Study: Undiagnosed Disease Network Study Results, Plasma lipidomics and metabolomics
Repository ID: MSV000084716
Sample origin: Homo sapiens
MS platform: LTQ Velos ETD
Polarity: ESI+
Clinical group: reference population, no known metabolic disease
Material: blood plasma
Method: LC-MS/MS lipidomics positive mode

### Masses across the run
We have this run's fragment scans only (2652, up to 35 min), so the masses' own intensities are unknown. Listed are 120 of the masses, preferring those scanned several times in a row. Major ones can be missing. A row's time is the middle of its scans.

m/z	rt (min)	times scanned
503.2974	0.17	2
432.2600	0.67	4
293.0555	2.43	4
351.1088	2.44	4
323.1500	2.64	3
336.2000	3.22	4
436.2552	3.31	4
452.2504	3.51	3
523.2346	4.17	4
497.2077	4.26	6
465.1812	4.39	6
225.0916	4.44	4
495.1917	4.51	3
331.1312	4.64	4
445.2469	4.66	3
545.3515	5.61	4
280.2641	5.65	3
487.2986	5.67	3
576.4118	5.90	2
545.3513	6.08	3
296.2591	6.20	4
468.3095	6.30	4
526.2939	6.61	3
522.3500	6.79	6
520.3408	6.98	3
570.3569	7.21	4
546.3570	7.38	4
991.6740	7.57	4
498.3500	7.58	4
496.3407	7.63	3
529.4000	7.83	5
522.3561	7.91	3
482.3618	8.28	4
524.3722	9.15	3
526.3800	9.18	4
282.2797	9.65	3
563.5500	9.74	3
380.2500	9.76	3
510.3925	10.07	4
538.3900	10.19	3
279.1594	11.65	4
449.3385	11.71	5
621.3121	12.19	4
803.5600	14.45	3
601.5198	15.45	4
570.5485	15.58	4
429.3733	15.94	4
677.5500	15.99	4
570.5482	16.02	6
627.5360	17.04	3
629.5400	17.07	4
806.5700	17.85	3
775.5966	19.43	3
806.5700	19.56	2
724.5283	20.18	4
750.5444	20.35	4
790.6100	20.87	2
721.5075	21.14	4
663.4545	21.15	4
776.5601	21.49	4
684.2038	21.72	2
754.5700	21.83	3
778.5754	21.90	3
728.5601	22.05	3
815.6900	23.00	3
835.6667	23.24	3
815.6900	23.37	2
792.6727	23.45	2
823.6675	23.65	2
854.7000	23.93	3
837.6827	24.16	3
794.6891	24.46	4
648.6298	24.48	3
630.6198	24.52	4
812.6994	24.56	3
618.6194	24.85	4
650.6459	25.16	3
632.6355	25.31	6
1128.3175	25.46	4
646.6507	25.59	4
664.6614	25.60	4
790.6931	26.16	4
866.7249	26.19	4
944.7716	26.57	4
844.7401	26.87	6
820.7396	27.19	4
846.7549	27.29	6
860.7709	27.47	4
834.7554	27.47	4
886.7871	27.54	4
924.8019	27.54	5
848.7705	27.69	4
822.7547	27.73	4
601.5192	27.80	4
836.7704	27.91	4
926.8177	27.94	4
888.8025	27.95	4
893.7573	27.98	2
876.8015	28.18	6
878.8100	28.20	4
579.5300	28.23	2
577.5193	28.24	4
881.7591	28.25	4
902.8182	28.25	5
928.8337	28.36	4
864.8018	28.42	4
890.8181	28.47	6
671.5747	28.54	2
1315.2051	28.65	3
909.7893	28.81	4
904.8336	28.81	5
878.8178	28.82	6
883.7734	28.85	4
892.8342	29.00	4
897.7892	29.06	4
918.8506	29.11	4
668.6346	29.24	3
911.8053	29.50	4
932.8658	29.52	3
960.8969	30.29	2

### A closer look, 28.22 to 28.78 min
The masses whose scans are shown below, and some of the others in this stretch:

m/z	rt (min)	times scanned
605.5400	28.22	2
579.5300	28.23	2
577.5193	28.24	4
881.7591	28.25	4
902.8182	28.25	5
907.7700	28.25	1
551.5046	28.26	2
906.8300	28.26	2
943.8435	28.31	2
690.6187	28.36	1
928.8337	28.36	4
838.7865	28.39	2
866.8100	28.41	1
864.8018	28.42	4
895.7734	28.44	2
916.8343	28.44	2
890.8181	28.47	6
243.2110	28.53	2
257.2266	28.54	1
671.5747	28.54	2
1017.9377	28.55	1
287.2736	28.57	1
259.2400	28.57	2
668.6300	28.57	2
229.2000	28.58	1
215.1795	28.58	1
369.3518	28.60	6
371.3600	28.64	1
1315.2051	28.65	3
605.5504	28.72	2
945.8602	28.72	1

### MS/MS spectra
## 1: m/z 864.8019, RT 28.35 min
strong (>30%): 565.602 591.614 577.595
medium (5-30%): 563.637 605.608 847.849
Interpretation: Ion formula C54H106NO6+; adduct and structure open. This scan alone may not settle the call.

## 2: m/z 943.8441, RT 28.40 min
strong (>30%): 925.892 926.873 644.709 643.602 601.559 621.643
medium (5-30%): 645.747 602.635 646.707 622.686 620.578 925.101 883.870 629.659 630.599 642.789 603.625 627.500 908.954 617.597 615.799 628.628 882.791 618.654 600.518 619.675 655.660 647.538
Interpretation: Ion formula probably C59H111N2O6+. Another ion of the same compound would help confirm this.

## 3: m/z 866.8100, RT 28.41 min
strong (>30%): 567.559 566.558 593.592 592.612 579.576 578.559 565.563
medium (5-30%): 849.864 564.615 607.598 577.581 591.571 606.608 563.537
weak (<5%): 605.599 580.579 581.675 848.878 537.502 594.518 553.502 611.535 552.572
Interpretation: Ion formula probably C54H106NO6+. What was isolated is the M+2 isotope of that ion.

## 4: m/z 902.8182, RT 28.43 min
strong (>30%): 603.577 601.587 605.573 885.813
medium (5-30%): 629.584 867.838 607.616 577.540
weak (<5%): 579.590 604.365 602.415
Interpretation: Ion formula C57H108NO6+; adduct and structure open. This scan alone may not settle the call.

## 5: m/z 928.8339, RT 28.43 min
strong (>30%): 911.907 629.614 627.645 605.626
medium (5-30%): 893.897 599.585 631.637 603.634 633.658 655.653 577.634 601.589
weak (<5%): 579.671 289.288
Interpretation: Assigned ions: 631.637 C43H83O2+, 627.645 C44H83O+, 605.626 C41H81O2+. Ion formula probably C59H110NO6+. Confidence 0.86.

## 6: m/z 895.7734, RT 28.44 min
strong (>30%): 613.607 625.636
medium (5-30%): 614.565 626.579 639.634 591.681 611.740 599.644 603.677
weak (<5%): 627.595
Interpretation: Ion formula C56H104NaO6+; adduct and structure open. This scan alone may not settle the call.

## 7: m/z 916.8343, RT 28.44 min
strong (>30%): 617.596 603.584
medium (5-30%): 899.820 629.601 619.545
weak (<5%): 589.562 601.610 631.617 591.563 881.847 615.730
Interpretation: Ion formula probably C58H110NO6+.

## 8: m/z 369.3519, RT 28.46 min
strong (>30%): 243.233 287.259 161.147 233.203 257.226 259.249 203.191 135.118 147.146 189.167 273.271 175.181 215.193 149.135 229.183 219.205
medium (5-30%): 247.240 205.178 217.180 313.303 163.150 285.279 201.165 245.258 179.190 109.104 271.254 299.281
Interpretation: Ion formula probably C27H45+. This scan alone may not settle the call. Some main peaks are unassigned, so the spectrum may be mixed.

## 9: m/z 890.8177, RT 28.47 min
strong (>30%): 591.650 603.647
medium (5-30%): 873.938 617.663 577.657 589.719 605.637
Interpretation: Ion formula C56H108NO6+; adduct and structure open. This scan alone may not settle the call.

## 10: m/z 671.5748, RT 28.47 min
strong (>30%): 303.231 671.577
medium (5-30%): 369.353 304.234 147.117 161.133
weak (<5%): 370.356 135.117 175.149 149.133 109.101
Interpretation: Assigned product ions: 369.353 C27H45+, 303.231 C18H32NaO2+, 161.133 C12H17+, 147.117 C11H15+. Tentatively the lipid CE 18:2 (C45H76O2, [M+Na]+). Confidence 0.57.

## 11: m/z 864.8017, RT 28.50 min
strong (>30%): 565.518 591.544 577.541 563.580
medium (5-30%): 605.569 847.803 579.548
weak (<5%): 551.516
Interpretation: Ion formula C54H106NO6+; adduct and structure open. This scan alone may not settle the call.

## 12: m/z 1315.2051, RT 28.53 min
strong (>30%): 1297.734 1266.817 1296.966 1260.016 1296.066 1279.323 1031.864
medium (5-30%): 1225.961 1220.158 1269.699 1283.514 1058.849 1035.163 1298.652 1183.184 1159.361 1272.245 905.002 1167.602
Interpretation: Ion formula probably C90H156NO4+. Another ion of the same compound would help confirm this.

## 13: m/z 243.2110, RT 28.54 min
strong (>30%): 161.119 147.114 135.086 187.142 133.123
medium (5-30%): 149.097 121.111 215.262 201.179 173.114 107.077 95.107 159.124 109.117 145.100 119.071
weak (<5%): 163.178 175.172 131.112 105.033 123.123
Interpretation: Ion formula C18H27+; adduct and structure open. This scan alone may not settle the call. Some main peaks are unassigned, so the spectrum may be mixed.

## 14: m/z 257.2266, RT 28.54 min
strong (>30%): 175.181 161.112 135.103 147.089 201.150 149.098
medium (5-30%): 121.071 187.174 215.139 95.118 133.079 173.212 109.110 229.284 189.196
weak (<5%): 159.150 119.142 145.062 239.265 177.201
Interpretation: Ion formula C19H29+; adduct and structure open. This scan alone may not settle the call. Some main peaks are unassigned, so the spectrum may be mixed.

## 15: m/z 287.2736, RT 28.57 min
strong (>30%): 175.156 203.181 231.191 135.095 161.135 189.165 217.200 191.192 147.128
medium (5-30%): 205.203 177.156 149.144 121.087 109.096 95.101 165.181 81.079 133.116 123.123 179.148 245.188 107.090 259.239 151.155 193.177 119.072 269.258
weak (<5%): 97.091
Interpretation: Ion formula C21H35+; adduct and structure open. This scan alone may not settle the call. Some main peaks are unassigned, so the spectrum may be mixed.

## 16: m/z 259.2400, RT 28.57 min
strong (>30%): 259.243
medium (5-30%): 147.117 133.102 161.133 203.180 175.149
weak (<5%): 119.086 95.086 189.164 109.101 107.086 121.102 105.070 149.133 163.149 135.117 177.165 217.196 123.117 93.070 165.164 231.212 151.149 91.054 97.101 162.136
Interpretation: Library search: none. Formula: undetermined. Low-mass fragments fit 123.117 C9H15+, 109.101 C8H13+, 95.086 C7H11+.

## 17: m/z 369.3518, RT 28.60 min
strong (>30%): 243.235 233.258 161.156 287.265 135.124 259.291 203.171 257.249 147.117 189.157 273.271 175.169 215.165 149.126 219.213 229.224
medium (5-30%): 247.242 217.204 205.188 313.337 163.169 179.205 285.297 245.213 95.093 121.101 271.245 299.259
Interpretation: Ion formula probably C27H45+. This scan alone may not settle the call. Some main peaks are unassigned, so the spectrum may be mixed.

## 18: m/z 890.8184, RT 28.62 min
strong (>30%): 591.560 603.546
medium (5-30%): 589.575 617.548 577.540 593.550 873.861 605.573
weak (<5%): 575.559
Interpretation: Ion formula probably C56H108NO6+. This scan alone may not settle the call. Confidence 0.89.

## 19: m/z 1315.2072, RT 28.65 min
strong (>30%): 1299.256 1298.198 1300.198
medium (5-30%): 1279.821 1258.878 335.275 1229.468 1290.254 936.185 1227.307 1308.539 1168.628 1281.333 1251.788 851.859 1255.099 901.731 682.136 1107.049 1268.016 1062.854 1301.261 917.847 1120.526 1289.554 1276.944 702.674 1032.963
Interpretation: Ion formula C90H156NO4+; adduct and structure open. Another ion of the same compound would help confirm this. Some main peaks are unassigned, so the spectrum may be mixed.

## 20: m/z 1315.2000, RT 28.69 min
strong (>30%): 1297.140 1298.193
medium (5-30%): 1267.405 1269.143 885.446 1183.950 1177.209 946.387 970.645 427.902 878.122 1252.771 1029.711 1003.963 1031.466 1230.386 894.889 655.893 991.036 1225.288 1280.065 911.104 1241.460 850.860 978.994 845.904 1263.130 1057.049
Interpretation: Ion formula probably C90H156NO4+. Another ion of the same compound would help confirm this.

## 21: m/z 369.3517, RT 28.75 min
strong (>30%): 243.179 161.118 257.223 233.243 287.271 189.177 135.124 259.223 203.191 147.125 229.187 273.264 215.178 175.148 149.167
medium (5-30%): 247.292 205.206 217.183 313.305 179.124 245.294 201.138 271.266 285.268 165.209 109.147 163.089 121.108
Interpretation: Ion formula probably C27H45+. This scan alone may not settle the call. Some main peaks are unassigned, so the spectrum may be mixed.

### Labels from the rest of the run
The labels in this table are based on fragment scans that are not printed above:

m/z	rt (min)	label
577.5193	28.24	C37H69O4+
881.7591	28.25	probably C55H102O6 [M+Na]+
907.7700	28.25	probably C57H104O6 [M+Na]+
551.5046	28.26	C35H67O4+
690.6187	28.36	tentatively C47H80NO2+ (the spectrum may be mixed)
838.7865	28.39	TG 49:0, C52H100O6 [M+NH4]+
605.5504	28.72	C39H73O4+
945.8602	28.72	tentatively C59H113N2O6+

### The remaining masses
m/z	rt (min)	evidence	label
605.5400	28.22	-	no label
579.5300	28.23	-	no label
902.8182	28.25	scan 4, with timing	probably [M+NH4]+ of the molecule that gives 907.7700 (C57H104O6)
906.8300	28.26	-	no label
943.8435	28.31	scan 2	tentatively C59H111N2O6+
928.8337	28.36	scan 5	tentatively C59H110NO6+
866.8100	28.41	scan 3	perhaps an isotope peak of C54H106NO6+
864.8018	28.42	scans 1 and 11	probably C54H106NO6+
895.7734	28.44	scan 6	probably C56H104NaO6+
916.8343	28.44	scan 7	tentatively C58H110NO6+
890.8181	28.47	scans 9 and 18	probably C56H108NO6+
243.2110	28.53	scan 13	probably C18H27+ (the spectrum may be mixed)
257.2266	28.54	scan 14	probably C19H29+ (the spectrum may be mixed)
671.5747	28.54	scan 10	tentatively CE 18:2, C45H76O2 [M+Na]+
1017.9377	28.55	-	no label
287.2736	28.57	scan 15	probably C21H35+ (the spectrum may be mixed)
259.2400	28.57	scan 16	no label
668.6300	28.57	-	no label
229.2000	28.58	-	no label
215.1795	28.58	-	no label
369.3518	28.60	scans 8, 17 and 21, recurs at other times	tentatively C27H45+ (the spectrum may be mixed) (perhaps background, or a peak's tail)
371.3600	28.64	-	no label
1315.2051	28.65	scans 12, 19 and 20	tentatively C90H156NO4+

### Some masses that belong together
- At 28.25 min, 2 masses probably come from one molecule, C57H104O6: 907.7700 [M+Na]+ and 902.8182 [M+NH4]+.